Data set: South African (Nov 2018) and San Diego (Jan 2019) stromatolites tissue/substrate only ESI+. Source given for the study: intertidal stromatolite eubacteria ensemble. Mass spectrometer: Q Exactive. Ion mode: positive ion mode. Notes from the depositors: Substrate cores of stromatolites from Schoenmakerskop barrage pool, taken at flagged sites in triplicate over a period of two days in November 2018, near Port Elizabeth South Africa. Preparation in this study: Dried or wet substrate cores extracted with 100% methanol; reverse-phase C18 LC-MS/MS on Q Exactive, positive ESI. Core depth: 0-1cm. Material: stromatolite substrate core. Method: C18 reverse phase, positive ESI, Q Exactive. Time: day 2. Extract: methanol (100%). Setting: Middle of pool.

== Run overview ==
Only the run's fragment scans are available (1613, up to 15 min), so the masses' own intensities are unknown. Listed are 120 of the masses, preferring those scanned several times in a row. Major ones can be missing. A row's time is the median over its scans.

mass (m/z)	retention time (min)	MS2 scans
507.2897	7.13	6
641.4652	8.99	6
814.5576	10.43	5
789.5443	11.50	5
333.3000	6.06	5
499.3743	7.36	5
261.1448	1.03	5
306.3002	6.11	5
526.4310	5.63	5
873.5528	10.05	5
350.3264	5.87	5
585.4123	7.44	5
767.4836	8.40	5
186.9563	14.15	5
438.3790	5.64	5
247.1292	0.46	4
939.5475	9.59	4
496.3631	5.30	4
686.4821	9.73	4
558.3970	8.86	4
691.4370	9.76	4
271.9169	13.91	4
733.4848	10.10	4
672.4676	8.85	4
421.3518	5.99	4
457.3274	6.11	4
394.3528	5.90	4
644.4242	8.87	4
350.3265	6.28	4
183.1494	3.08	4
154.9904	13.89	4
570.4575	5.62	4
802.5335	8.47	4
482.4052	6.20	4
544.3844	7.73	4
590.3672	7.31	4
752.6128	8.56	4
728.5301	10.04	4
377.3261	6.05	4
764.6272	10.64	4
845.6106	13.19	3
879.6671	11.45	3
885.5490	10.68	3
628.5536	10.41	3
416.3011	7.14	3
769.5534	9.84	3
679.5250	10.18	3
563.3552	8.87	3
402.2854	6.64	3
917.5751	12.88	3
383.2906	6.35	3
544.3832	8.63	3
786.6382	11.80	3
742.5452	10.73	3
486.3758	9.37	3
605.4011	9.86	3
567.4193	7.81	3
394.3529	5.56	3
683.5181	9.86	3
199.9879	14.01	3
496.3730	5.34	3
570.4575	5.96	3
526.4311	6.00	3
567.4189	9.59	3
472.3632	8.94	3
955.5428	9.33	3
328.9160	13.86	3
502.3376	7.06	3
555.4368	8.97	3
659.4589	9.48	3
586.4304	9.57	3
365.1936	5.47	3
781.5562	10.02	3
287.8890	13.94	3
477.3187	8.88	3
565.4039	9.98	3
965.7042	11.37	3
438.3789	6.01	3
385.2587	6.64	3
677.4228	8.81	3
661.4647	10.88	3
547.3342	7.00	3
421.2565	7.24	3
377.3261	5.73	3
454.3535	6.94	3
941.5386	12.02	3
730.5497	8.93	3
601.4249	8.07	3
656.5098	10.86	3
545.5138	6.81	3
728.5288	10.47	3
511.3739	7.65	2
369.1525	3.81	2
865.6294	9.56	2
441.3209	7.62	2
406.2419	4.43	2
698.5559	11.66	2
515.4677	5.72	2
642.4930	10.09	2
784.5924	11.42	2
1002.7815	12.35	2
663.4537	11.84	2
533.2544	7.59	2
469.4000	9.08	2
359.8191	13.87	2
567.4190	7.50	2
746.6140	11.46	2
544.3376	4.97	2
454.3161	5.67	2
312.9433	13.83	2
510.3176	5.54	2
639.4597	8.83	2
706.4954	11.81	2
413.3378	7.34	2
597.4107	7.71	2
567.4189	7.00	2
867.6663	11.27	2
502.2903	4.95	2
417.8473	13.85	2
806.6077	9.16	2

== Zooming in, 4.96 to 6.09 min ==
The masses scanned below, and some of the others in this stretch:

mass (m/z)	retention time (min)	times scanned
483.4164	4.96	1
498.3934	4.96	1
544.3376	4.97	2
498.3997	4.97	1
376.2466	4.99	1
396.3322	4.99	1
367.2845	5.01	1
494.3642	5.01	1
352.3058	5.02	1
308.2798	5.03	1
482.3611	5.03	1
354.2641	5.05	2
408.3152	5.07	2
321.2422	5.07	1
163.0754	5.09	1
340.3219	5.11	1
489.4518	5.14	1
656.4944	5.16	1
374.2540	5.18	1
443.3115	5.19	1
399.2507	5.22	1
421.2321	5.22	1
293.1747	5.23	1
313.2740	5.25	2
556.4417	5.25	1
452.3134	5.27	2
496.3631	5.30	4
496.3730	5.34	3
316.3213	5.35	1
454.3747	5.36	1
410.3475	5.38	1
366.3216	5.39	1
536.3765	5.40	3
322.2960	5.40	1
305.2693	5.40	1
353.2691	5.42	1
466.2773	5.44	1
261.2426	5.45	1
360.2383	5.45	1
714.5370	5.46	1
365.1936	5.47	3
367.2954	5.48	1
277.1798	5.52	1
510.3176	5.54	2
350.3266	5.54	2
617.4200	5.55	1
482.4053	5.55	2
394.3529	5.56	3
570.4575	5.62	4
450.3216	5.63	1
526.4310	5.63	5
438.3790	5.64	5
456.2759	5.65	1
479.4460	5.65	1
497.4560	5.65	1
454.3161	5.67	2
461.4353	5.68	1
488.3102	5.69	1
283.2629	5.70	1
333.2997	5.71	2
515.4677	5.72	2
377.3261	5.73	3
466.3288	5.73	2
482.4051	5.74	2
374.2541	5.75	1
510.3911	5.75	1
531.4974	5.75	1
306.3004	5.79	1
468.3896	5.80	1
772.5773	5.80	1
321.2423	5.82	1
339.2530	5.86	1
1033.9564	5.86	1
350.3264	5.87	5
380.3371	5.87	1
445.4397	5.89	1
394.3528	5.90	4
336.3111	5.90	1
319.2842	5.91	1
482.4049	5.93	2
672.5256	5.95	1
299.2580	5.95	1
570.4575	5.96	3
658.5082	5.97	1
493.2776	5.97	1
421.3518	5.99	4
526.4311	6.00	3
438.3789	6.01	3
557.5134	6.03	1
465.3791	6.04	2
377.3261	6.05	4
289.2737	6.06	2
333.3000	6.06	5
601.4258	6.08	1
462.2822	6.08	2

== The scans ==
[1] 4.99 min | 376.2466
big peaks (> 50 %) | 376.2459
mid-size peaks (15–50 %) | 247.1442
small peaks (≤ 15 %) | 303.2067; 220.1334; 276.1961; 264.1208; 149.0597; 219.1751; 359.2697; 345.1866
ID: Ion formula C20H35NNaO4+; adduct and structure open. Another ion of the same compound would help confirm this. (p = 0.98).
Assigned peaks: 149.0597 = C9H9O2+; 219.1751 = C15H23O+ (loss of C5H12NNaO3); 220.1334 = C13H18NO2+; 264.1208 = C12H19NNaO4+ (loss of C8H16); 276.1961 = C17H26NO2+; 376.2459 = C20H35NNaO4+ precursor

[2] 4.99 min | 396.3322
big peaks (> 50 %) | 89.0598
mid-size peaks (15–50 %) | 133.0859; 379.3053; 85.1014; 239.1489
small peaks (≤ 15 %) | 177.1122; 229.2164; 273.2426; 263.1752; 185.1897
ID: Tentatively 2-[2-[2-[2-(2-decoxyethoxy)ethoxy]ethoxy]ethoxy]ethanol, CCCCCCCCCCOCCOCCOCCOCCOCCO or a related isomer (C20H42O6, [M+NH4]+). (p = 0.51). Likely class: Organooxygen compounds.
Assigned peaks: 85.1014 = C6H13+; 89.0598 = C4H9O2+; 133.0859 = C6H13O3+; 177.1122 = C8H17O4+; 239.1489 = C10H23O6+ (loss of C10H23N); 379.3053 = C20H43O6+ (loss of NH3)

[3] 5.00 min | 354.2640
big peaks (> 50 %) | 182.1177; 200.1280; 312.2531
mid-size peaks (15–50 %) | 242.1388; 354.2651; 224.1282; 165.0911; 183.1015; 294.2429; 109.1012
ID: Ion formula C20H36NO4+; adduct and structure open. (p = 1.00).
Assigned peaks: 109.1012 = C8H13+; 165.0911 = C10H13O2+ (loss of C10H23NO2); 182.1177 = C10H16NO2+ (loss of C10H20O2); 183.1015 = C10H15O3+ (loss of C10H21NO); 200.1280 = C10H18NO3+ (loss of C10H18O); 224.1282 = C12H18NO3+ (loss of C8H18O); 242.1388 = C12H20NO4+ (loss of C8H16); 294.2429 = C18H32NO2+ (loss of C2H4O2); 312.2531 = C18H34NO3+ (loss of C2H2O); 354.2651 = C20H36NO4+ precursor

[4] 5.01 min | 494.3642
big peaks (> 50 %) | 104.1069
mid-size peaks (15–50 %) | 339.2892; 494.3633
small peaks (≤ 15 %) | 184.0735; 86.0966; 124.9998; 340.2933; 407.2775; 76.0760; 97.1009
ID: Likely the lipid LPC O-17:1 (C25H52NO6P, [M+H]+). (p = 0.87).
Assigned peaks: 76.0760 = C3H10NO+; 86.0966 = C5H12N+; 104.1069 = C5H14NO+; 124.9998 = C2H6O4P+; 184.0735 = C5H15NO4P+; 339.2892 = C21H39O3+; 494.3633 = C25H53NO6P+ precursor

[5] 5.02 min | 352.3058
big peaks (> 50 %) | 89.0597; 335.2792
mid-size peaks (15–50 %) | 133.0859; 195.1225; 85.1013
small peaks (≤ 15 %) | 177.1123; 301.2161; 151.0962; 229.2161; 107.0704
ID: Likely formula C18H38O5 ([M+NH4]+, ion C18H42NO5+). (p = 0.99). Likely class: Organooxygen compounds.
Chance of each structure for C18H38O5 [M+NH4]+: 2-[2-[2-(2-decoxyethoxy)ethoxy]ethoxy]ethanol, CCCCCCCCCCOCCOCCOCCOCCO: 0.37; 2-[2-[2-[2-(8-methylnonoxy)ethoxy]ethoxy]ethoxy]ethanol, CC(C)CCCCCCCOCCOCCOCCOCCO: 0.05; something else: 0.58
Assigned peaks: 85.1013 = C6H13+; 107.0704 = C4H11O3+; 151.0962 = C6H15O4+; 195.1225 = C8H19O5+ (loss of C10H23N); 335.2792 = C18H39O5+ (loss of NH3)

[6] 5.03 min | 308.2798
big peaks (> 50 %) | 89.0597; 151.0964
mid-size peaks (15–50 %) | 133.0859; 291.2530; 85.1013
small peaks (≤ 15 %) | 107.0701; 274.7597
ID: Tentatively 2-[2-(2-decoxyethoxy)ethoxy]ethanol, CCCCCCCCCCOCCOCCOCCO or a related isomer (C16H34O4, [M+NH4]+). (p = 0.56). Likely class: Organooxygen compounds.
Assigned peaks: 85.1013 = C6H13+; 107.0701 = C4H11O3+; 151.0964 = C6H15O4+ (loss of C10H23N); 291.2530 = C16H35O4+ (loss of NH3)

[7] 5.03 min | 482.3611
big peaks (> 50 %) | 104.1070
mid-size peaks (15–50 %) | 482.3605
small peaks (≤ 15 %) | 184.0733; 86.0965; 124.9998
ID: Likely the lipid LPC O-16:0 (C24H52NO6P, [M+H]+). (p = 0.84).
Assigned peaks: 86.0965 = C5H12N+; 104.1070 = C5H14NO+; 124.9998 = C2H6O4P+; 184.0733 = C5H15NO4P+; 482.3605 = C24H53NO6P+ precursor

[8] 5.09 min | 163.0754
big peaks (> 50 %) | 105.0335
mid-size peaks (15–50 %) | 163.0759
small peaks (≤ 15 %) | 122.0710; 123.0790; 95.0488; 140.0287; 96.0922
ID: Likely formula C10H10O2 ([M+H]+, ion C10H11O2+). (p = 0.97).
Chance of each structure for C10H10O2 [M+H]+: Benzoylacetone, CC(=O)CC(=O)c1ccccc1: 0.44; Allyl benzoate, C=CCOC(=O)c1ccccc1: 0.18; 1-(7-methoxycyclohepta-1,3,4,6-tetraen-1-yl)ethanone, COC1=CC=C=CC=C1C(C)=O: 0.09; something else: 0.29
Assigned peaks: 105.0335 = C7H5O+ (loss of C3H6O); 163.0759 = C10H11O2+ precursor

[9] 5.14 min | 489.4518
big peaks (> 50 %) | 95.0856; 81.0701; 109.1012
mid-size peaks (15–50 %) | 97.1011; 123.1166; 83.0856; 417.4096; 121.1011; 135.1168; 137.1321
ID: Likely formula C29H60O5 ([M+H]+, ion C29H61O5+). (p = 0.98).
Assigned peaks: 81.0701 = C6H9+; 83.0856 = C6H11+; 95.0856 = C7H11+; 97.1011 = C7H13+; 109.1012 = C8H13+; 121.1011 = C9H13+; 123.1166 = C9H15+; 135.1168 = C10H15+; 137.1321 = C10H17+; 417.4096 = C29H53O+

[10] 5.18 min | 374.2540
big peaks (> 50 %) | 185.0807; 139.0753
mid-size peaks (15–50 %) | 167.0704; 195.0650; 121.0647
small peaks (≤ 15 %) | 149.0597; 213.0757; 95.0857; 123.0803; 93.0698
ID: Ion formula probably C19H36NO6+. (p = 0.79).
Assigned peaks: 93.0698 = C7H9+; 95.0857 = C7H11+; 121.0647 = C8H9O+; 123.0803 = C8H11O+; 139.0753 = C8H11O2+; 149.0597 = C9H9O2+; 167.0704 = C9H11O3+; 185.0807 = C9H13O4+ (loss of C10H23NO2); 195.0650 = C10H11O4+

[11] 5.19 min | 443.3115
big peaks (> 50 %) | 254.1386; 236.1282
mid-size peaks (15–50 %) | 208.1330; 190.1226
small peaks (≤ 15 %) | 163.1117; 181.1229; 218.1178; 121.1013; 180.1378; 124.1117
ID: By mass alone: 124.1117 C8H14N+, 121.1013 C9H13+. Candidate ion formulas, none certain: C23H43N2O6+, score 0.40.

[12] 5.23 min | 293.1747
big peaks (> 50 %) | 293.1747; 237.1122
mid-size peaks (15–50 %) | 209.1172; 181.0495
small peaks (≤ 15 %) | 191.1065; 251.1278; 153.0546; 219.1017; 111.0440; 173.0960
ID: Likely formula C17H24O4 ([M+H]+, ion C17H25O4+). (p = 0.81).
Assigned peaks: 111.0440 = C6H7O2+ (loss of C11H18O2); 153.0546 = C8H9O3+ (loss of C9H16O); 173.0960 = C12H13O+ (loss of C5H12O3); 181.0495 = C9H9O4+ (loss of C8H16); 191.1065 = C12H15O2+ (loss of C5H10O2); 209.1172 = C12H17O3+ (loss of C5H8O); 219.1017 = C13H15O3+ (loss of C4H10O); 237.1122 = C13H17O4+ (loss of C4H8); 251.1278 = C14H19O4+ (loss of C3H6); 293.1747 = C17H25O4+ precursor

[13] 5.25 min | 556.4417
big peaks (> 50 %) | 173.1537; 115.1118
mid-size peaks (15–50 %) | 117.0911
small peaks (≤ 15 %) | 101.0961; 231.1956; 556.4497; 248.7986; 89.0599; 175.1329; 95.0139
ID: Likely formula C28H58O9 ([M+NH4]+, ion C28H62NO9+). (p = 0.99). Likely class: Organooxygen compounds.
Chance of each structure for C28H58O9 [M+NH4]+: CCCCOCC(C)OCC(C)OCC(C)OCC(C)OCC(C)OCC(C)OCC(C)OCC(C)O: 0.26; CCCCOC(C)COC(C)COC(C)COC(C)COC(C)COC(C)COC(C)COC(C)CO: 0.06; something else: 0.68
Assigned peaks: 89.0599 = C4H9O2+; 101.0961 = C6H13O+; 115.1118 = C7H15O+; 117.0911 = C6H13O2+; 173.1537 = C10H21O2+; 175.1329 = C9H19O3+; 231.1956 = C13H27O3+

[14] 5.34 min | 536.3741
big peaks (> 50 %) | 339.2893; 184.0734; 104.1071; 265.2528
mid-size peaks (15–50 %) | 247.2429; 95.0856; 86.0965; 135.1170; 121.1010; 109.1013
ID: Lipid: LPC 19:1 (C27H54NO7P, [M+H]+). Double-bond position and branching are not determined.
Assigned peaks: 86.0965 = C5H12N+; 95.0856 = C7H11+; 104.1071 = C5H14NO+; 109.1013 = C8H13+; 121.1010 = C9H13+; 135.1170 = C10H15+; 184.0734 = C5H15NO4P+; 247.2429 = C18H31+; 265.2528 = C18H33O+; 339.2893 = C21H39O3+ (loss of C6H16NO4P)

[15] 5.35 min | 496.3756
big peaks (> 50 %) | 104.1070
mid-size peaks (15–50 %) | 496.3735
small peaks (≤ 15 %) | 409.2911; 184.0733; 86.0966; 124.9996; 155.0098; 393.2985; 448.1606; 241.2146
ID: Likely the lipid LPC O-17:0 (C25H54NO6P, [M+H]+). (p = 0.79).
Assigned peaks: 86.0966 = C5H12N+; 104.1070 = C5H14NO+; 124.9996 = C2H6O4P+; 184.0733 = C5H15NO4P+; 496.3735 = C25H55NO6P+ precursor

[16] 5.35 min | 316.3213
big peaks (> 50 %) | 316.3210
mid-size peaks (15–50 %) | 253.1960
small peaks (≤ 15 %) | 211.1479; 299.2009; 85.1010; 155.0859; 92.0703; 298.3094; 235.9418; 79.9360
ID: Ion formula C19H42NO2+; adduct and structure open.

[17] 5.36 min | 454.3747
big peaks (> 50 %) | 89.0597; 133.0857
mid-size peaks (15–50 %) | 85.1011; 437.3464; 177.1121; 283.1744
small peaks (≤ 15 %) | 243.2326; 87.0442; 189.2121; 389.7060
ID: Tentatively CCCCCCCCCCCOCCOCCOCCOCCOCCOCCO or a related isomer (C23H48O7, [M+NH4]+). (p = 0.65). Likely class: Organooxygen compounds.
Assigned peaks: 85.1011 = C6H13+; 87.0442 = C4H7O2+; 89.0597 = C4H9O2+; 133.0857 = C6H13O3+; 177.1121 = C8H17O4+; 243.2326 = C15H31O2+; 283.1744 = C12H27O7+ (loss of C11H25N); 437.3464 = C23H49O7+ (loss of NH3)

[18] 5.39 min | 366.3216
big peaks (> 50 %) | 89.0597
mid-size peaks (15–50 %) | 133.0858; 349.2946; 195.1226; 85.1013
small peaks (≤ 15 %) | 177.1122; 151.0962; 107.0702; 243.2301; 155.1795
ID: Likely formula C19H40O5 ([M+NH4]+, ion C19H44NO5+). (p = 0.99). Likely class: Organooxygen compounds.
Chance of each structure for C19H40O5 [M+NH4]+: 2-[2-[2-(2-undecoxyethoxy)ethoxy]ethoxy]ethanol, CCCCCCCCCCCOCCOCCOCCOCCO: 0.49; something else: 0.51
Assigned peaks: 85.1013 = C6H13+; 107.0702 = C4H11O3+; 151.0962 = C6H15O4+; 195.1226 = C8H19O5+ (loss of C11H25N); 349.2946 = C19H41O5+ (loss of NH3)

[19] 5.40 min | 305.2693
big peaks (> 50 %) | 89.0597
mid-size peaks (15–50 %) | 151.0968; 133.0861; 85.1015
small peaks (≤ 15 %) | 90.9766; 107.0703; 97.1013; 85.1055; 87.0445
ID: Tentatively 2-[2-(2-undecoxyethoxy)ethoxy]ethanol, CCCCCCCCCCCOCCOCCOCCO or a related isomer (C17H36O4, [M+H]+). (p = 0.63).
Assigned peaks: 85.1015 = C6H13+; 107.0703 = C4H11O3+ (loss of C13H26O); 151.0968 = C6H15O4+ (loss of C11H22)

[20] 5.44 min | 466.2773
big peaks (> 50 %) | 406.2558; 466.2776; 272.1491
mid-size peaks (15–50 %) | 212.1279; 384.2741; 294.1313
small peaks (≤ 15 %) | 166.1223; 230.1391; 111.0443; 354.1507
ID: Neutral losses: C2H4O2 to 406.2558. By mass alone: 111.0443 C6H7O2+. Candidate ion formulas, none certain: C23H41NNaO7+, score 0.38.

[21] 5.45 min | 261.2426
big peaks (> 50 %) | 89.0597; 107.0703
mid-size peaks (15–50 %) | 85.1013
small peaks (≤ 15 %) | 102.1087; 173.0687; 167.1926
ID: Likely 2-(2-undecoxyethoxy)ethanol, CCCCCCCCCCCOCCOCCO or a close isomer (C15H32O3, [M+H]+). (p = 0.72). Likely class: Organooxygen compounds.
Assigned peaks: 85.1013 = C6H13+ (loss of C9H20O3); 107.0703 = C4H11O3+ (loss of C11H22)

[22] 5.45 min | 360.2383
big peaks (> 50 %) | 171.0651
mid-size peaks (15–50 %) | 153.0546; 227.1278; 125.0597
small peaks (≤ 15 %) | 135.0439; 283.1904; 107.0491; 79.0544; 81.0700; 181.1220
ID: Likely formula C18H30O6 ([M+NH4]+, ion C18H34NO6+). (p = 0.97).
Assigned peaks: 125.0597 = C7H9O2+; 135.0439 = C8H7O2+; 153.0546 = C8H9O3+; 171.0651 = C8H11O4+ (loss of C10H23NO2); 227.1278 = C12H19O4+ (loss of C6H15NO2); 283.1904 = C16H27O4+ (loss of C2H7NO2)

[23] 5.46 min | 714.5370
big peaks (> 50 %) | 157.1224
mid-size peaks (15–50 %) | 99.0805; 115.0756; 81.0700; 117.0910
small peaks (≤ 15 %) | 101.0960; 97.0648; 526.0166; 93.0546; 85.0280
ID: Ion formula probably C36H76NO12+. (p = 0.69).
Chance of each structure for C36H72O12 [M+NH4]+: C=CCOCC(C)OCC(C)OCC(C)OCC(C)OCC(C)OCC(C)OCC(C)OCC(C)OCC(C)OCC(C)OCC(C)O (in silico): 0.17; something else: 0.83
Assigned peaks: 81.0700 = C6H9+; 85.0280 = C4H5O2+; 93.0546 = C3H9O3+; 97.0648 = C6H9O+; 99.0805 = C6H11O+; 101.0960 = C6H13O+; 115.0756 = C6H11O2+; 117.0910 = C6H13O2+; 157.1224 = C9H17O2+

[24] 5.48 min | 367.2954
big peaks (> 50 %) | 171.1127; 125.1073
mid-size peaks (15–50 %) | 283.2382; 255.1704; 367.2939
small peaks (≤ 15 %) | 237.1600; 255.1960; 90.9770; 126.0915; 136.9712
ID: Best formula C21H38N2O3 as [M+H]+; not identified further.
Assigned peaks: 125.1073 = C7H13N2+; 171.1127 = C8H15N2O2+ (loss of C13H24O); 237.1600 = C13H21N2O2+ (loss of C8H18O); 255.1704 = C13H23N2O3+ (loss of C8H16); 283.2382 = C16H31N2O2+ (loss of C5H8O); 367.2939 = C21H39N2O3+ precursor

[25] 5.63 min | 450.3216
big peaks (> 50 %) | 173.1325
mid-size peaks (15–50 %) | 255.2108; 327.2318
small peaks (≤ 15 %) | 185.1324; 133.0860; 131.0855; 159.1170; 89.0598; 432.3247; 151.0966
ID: Ion formula C26H44NO5+; adduct and structure open. (p = 1.00). Likely class: Prenol lipids.
Assigned peaks: 173.1325 = C13H17+; 185.1324 = C14H17+; 255.2108 = C19H27+ (loss of C7H17NO5)

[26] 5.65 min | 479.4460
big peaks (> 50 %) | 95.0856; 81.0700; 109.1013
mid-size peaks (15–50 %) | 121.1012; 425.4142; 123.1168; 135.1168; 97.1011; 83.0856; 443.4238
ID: Ion formula C31H59O3+; adduct and structure open. (p = 0.99).
Assigned peaks: 81.0700 = C6H9+; 83.0856 = C6H11+; 95.0856 = C7H11+; 97.1011 = C7H13+; 109.1013 = C8H13+; 121.1012 = C9H13+; 123.1168 = C9H15+; 135.1168 = C10H15+; 425.4142 = C31H53+ (loss of 3 H2O); 443.4238 = C31H55O+ (loss of 2 H2O)

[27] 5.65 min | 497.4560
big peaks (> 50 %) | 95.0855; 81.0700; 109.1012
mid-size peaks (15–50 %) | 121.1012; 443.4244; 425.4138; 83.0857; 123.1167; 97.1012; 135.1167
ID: Ion formula C31H61O4+; adduct and structure open. (p = 0.99).
Assigned peaks: 81.0700 = C6H9+; 83.0857 = C6H11+; 95.0855 = C7H11+; 97.1012 = C7H13+; 109.1012 = C8H13+; 121.1012 = C9H13+; 123.1167 = C9H15+; 135.1167 = C10H15+; 425.4138 = C31H53+; 443.4244 = C31H55O+ (loss of 3 H2O)

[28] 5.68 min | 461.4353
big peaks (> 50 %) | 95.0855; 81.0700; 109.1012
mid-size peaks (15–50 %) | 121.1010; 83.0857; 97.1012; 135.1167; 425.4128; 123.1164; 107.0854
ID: Ion formula C31H57O2+; adduct and structure open. (p = 0.99).
Assigned peaks: 81.0700 = C6H9+; 83.0857 = C6H11+; 95.0855 = C7H11+; 97.1012 = C7H13+; 107.0854 = C8H11+; 109.1012 = C8H13+; 121.1010 = C9H13+; 123.1164 = C9H15+; 135.1167 = C10H15+; 425.4128 = C31H53+ (loss of 2 H2O)

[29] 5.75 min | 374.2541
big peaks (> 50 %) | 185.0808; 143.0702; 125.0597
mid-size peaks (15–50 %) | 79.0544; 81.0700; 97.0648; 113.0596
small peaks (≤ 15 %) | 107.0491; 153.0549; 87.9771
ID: Likely formula C19H32O6 ([M+NH4]+, ion C19H36NO6+). (p = 0.85).
Assigned peaks: 79.0544 = C6H7+; 81.0700 = C6H9+; 97.0648 = C6H9O+; 107.0491 = C7H7O+; 113.0596 = C6H9O2+; 125.0597 = C7H9O2+; 143.0702 = C7H11O3+; 185.0808 = C9H13O4+ (loss of C10H23NO2)

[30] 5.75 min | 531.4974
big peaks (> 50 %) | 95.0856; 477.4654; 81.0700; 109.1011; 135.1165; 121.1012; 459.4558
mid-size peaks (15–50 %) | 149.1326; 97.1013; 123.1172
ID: Likely formula C32H66O5 ([M+H]+, ion C32H67O5+). (p = 0.95).
Assigned peaks: 81.0700 = C6H9+; 95.0856 = C7H11+; 97.1013 = C7H13+; 109.1011 = C8H13+; 121.1012 = C9H13+; 123.1172 = C9H15+; 135.1165 = C10H15+; 149.1326 = C11H17+; 459.4558 = C32H59O+; 477.4654 = C32H61O2+ (loss of 3 H2O)

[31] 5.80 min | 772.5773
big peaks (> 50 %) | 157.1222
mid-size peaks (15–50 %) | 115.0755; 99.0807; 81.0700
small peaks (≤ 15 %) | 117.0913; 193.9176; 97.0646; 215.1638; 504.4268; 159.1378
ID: By mass alone: 117.0913 C6H13O2+, 115.0755 C6H11O2+, 99.0807 C6H11O+, 81.0700 C6H9+.

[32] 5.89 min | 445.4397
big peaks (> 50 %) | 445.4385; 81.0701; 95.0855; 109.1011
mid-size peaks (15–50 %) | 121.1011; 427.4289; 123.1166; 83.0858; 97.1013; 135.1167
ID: Ion formula probably C31H57O+. (p = 0.83).
Assigned peaks: 81.0701 = C6H9+; 83.0858 = C6H11+; 95.0855 = C7H11+; 97.1013 = C7H13+; 109.1011 = C8H13+; 121.1011 = C9H13+; 123.1166 = C9H15+; 135.1167 = C10H15+; 427.4289 = C31H55+ (loss of H2O); 445.4385 = C31H57O+ precursor

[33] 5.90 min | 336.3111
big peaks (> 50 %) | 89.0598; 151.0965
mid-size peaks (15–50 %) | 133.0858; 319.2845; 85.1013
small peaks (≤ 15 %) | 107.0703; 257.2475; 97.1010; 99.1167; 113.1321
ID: Likely Triethylene Glycol Monododecyl Ether, CCCCCCCCCCCCOCCOCCOCCO or a close isomer (C18H38O4, [M+NH4]+). (p = 0.72). Likely class: Organooxygen compounds.
Assigned peaks: 85.1013 = C6H13+; 107.0703 = C4H11O3+; 151.0965 = C6H15O4+ (loss of C12H27N); 319.2845 = C18H39O4+ (loss of NH3)

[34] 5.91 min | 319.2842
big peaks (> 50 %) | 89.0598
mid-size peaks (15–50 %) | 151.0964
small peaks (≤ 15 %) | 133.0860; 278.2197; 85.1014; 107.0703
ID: Elutes with scan 33, and the two masses fit one molecule, C18H38O4, as [M+NH4]+ there and [M+H]+ here. Formula C18H38O4, ion [M+H]+. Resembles Triethylene Glycol Monododecyl Ether (CCCCCCCCCCCCOCCOCCOCCO) but not peak for peak; possibly an isomer. Branching and double-bond position are not determined by this spectrum.
Assigned peaks: 85.1014 = C6H13+; 107.0703 = C4H11O3+; 151.0964 = C6H15O4+ (loss of C12H24)

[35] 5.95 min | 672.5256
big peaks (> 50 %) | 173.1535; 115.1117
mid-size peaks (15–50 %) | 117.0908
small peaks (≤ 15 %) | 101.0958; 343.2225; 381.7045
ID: Likely formula C34H70O11 ([M+NH4]+, ion C34H74NO11+). (p = 0.93). Likely class: Organooxygen compounds.
Chance of each structure for C34H70O11 [M+NH4]+: CCCCOC(C)COC(C)COC(C)COC(C)COC(C)COC(C)COC(C)COC(C)COC(C)COC(C)CO: 0.15; CCCCOCC(C)OCC(C)OCC(C)OCC(C)OCC(C)OCC(C)OCC(C)OCC(C)OCC(C)OCC(C)O (in silico): 0.12; something else: 0.73
Assigned peaks: 101.0958 = C6H13O+; 115.1117 = C7H15O+; 117.0908 = C6H13O2+; 173.1535 = C10H21O2+

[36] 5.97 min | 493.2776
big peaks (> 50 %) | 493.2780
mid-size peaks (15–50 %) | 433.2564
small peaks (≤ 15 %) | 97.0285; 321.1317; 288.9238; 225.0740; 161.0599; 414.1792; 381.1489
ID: Likely formula C25H42O8 ([M+Na]+, ion C25H42NaO8+). (p = 0.92).
Assigned peaks: 97.0285 = C5H5O2+; 161.0599 = C10H9O2+; 225.0740 = C9H14NaO5+; 321.1317 = C15H22NaO6+ (loss of C10H20O2); 433.2564 = C23H38NaO6+ (loss of C2H4O2); 493.2780 = C25H42NaO8+ precursor

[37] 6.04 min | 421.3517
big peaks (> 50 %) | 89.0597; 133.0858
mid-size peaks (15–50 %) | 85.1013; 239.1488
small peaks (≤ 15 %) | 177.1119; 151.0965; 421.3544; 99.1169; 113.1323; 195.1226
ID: Likely formula C23H48O6 ([M+H]+, ion C23H49O6+). (p = 0.93). Likely class: Organooxygen compounds.
Chance of each structure for C23H48O6 [M+H]+: 2-[2-[2-[2-(2-tridecoxyethoxy)ethoxy]ethoxy]ethoxy]ethanol, CCCCCCCCCCCCCOCCOCCOCCOCCOCCO: 0.46; CC(C)CC(C)CC(C)CC(C)COCCOCCOCCOCCOCCO: 0.04; CC(C)CC(C)CCCC(C)CCOCCOCCOCCOCCOCCO: 0.03; something else: 0.47
Assigned peaks: 85.1013 = C6H13+; 151.0965 = C6H15O4+; 239.1488 = C10H23O6+ (loss of C13H26); 421.3544 = C23H49O6+ precursor

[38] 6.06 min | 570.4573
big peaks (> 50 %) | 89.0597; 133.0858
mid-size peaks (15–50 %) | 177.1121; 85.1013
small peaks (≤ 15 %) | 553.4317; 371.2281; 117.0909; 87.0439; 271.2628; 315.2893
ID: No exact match. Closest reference: Polidocanol, CCCCCCCCCCCCOCCOCCOCCOCCOCCOCCOCCOCCOCCO ([M+NH4]+ 600.4681), shifted by -30.0106 (-CH2O). Likely C29H60O9, observed as [M+NH4]+. The scaffold is a hypothesis.
Assigned peaks: 85.1013 = C6H13+; 87.0439 = C4H7O2+; 89.0597 = C4H9O2+; 117.0909 = C6H13O2+; 133.0858 = C6H13O3+; 177.1121 = C8H17O4+; 271.2628 = C17H35O2+; 371.2281 = C16H35O9+ (loss of C13H29N); 553.4317 = C29H61O9+ (loss of NH3)

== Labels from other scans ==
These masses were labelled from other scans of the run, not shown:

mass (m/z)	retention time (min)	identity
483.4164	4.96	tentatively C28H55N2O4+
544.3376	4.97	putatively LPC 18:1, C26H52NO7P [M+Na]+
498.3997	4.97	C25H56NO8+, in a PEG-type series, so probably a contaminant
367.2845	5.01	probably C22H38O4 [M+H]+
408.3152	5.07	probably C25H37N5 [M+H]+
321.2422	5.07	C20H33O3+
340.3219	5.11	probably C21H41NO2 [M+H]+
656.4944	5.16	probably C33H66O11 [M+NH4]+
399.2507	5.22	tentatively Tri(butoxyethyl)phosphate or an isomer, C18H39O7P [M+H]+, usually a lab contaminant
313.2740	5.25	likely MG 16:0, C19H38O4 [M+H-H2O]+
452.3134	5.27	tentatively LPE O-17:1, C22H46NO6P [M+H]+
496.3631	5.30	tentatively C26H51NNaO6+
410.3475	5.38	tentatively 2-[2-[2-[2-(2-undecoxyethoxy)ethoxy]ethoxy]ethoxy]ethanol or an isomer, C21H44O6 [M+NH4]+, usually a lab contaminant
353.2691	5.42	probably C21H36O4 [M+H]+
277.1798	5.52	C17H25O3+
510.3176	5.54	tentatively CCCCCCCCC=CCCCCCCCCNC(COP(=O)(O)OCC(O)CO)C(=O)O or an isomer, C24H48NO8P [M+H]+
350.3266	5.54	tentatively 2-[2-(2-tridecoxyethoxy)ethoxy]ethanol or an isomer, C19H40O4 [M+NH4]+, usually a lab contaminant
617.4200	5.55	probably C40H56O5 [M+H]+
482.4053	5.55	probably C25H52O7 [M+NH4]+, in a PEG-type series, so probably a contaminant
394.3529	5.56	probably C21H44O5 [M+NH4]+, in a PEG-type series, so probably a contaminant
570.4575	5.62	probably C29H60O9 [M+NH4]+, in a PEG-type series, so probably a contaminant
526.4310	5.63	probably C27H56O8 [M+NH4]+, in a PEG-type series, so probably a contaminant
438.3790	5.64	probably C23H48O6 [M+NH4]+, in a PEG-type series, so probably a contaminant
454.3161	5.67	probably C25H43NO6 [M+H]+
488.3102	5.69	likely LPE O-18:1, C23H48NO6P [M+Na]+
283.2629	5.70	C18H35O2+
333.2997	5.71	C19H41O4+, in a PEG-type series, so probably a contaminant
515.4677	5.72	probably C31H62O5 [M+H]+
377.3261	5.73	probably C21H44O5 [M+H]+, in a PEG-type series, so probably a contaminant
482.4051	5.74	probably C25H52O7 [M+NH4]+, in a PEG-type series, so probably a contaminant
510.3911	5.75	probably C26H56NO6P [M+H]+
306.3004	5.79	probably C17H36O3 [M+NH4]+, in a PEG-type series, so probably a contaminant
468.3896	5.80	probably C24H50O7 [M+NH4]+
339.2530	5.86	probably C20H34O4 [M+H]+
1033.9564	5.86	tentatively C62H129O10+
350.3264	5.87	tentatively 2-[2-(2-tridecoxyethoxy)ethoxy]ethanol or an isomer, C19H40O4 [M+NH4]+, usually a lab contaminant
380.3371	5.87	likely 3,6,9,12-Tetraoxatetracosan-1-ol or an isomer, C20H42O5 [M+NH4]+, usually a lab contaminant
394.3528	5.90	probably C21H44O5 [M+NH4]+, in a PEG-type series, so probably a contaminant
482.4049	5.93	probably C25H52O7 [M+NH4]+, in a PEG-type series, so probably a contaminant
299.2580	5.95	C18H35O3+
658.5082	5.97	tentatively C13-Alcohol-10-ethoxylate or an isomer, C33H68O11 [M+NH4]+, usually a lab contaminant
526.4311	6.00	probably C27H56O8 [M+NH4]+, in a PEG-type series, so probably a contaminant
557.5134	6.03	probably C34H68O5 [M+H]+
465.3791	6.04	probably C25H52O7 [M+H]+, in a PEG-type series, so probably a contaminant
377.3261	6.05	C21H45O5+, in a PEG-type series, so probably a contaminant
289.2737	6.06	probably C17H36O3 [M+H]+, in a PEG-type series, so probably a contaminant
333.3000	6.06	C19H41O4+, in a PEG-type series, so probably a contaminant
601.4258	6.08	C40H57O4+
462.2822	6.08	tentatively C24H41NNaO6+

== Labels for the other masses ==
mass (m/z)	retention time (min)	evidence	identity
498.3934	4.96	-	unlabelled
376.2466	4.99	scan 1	probably C20H35NNaO4+
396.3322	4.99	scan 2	tentatively 2-[2-[2-[2-(2-decoxyethoxy)ethoxy]ethoxy]ethoxy]ethanol or an isomer, C20H42O6 [M+NH4]+, usually a lab contaminant
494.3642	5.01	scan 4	likely LPC O-17:1, C25H52NO6P [M+H]+
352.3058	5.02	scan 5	probably C18H38O5 [M+NH4]+
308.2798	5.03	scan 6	tentatively 2-[2-(2-decoxyethoxy)ethoxy]ethanol or an isomer, C16H34O4 [M+NH4]+, usually a lab contaminant
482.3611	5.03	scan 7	likely LPC O-16:0, C24H52NO6P [M+H]+
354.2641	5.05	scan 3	C20H36NO4+
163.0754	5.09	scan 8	probably C10H10O2 [M+H]+
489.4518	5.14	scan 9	probably C29H60O5 [M+H]+
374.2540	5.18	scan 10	tentatively C19H36NO6+
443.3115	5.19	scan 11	unlabelled
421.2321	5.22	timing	probably [M+Na]+ of the molecule that gives 399.2507 (tentatively Tri(butoxyethyl)phosphate or an isomer), usually a lab contaminant
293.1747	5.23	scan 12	probably C17H24O4 [M+H]+
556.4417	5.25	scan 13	probably C28H58O9 [M+NH4]+
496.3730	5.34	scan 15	likely LPC O-17:0, C25H54NO6P [M+H]+
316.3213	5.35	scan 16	probably C19H42NO2+
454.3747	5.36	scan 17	tentatively CCCCCCCCCCCOCCOCCOCCOCCOCCOCCO or an isomer, C23H48O7 [M+NH4]+, usually a lab contaminant
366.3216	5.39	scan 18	probably C19H40O5 [M+NH4]+, in a PEG-type series, so probably a contaminant
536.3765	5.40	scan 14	LPC 19:1, C27H54NO7P [M+H]+
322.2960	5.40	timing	probably [M+NH4]+ of the molecule that gives 305.2693 (tentatively 2-[2-(2-undecoxyethoxy)ethoxy]ethanol or an isomer), usually a lab contaminant
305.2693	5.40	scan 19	tentatively 2-[2-(2-undecoxyethoxy)ethoxy]ethanol or an isomer, C17H36O4 [M+H]+, usually a lab contaminant
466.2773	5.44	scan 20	unlabelled
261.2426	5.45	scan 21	likely 2-(2-undecoxyethoxy)ethanol or an isomer, C15H32O3 [M+H]+, usually a lab contaminant
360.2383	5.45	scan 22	probably C18H30O6 [M+NH4]+
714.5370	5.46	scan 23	tentatively C36H76NO12+
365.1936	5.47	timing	probably [M+Na]+ of the molecule that gives 360.2383 (C18H30O6)
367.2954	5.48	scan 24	probably C21H38N2O3 [M+H]+
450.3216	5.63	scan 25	C26H44NO5+
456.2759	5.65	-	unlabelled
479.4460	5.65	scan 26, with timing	probably [M+H-2H2O]+ of the molecule that gives 515.4677 (C31H62O5)
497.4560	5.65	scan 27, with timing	probably [M+H-H2O]+ of the molecule that gives 515.4677 (C31H62O5)
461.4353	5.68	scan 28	C31H57O2+
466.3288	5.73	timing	probably [M+H]+ of the molecule that gives 488.3102 (likely LPE O-18:1)
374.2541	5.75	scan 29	probably C19H32O6 [M+NH4]+
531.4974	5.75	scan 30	probably C32H66O5 [M+H]+
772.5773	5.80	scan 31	unlabelled
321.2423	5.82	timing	probably [M+H-H2O]+ of the molecule that gives 339.2530 (C20H34O4)
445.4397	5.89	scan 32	tentatively C31H57O+
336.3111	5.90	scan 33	likely Triethylene Glycol Monododecyl Ether or an isomer, C18H38O4 [M+NH4]+, usually a lab contaminant
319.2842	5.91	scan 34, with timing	probably [M+H]+ of the molecule that gives 336.3111 (likely Triethylene Glycol Monododecyl Ether or an isomer), usually a lab contaminant
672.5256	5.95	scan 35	probably C34H70O11 [M+NH4]+
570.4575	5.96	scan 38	probably C29H60O9 [M+NH4]+, in a PEG-type series, so probably a contaminant
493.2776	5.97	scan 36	probably C25H42O8 [M+Na]+
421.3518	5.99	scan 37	probably C23H48O6 [M+H]+, in a PEG-type series, so probably a contaminant
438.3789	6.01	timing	probably [M+NH4]+ of the molecule that gives 421.3518 (C23H48O6), in a PEG-type series, so probably a contaminant

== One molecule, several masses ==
- At 5.22 min, 2 masses probably come from one molecule, tentatively Tri(butoxyethyl)phosphate or an isomer (C18H39O7P), usually a lab contaminant: 399.2507 [M+H]+ and 421.2321 [M+Na]+.
- At 5.40 min, 2 masses probably come from one molecule, tentatively 2-[2-(2-undecoxyethoxy)ethoxy]ethanol or an isomer (C17H36O4), usually a lab contaminant: 305.2693 [M+H]+ and 322.2960 [M+NH4]+.
- At 5.45 min, 2 masses probably come from one molecule, C18H30O6: 360.2383 [M+NH4]+ and 365.1936 [M+Na]+.
- At 5.69 min, 2 masses probably come from one molecule, likely LPE O-18:1 (C23H48NO6P): 488.3102 [M+Na]+ and 466.3288 [M+H]+.
- At 5.72 min, 3 masses probably come from one molecule, C31H62O5: 515.4677 [M+H]+, 497.4560 [M+H-H2O]+ and 479.4460 [M+H-2H2O]+.
- At 5.86 min, 2 masses probably come from one molecule, C20H34O4: 339.2530 [M+H]+ and 321.2423 [M+H-H2O]+.
- At 5.90 min, 2 masses probably come from one molecule, likely Triethylene Glycol Monododecyl Ether or an isomer (C18H38O4), usually a lab contaminant: 336.3111 [M+NH4]+ and 319.2842 [M+H]+.
- At 5.99 min, 2 masses probably come from one molecule, C23H48O6, in a PEG-type series, so probably a contaminant: 421.3518 [M+H]+ and 438.3789 [M+NH4]+.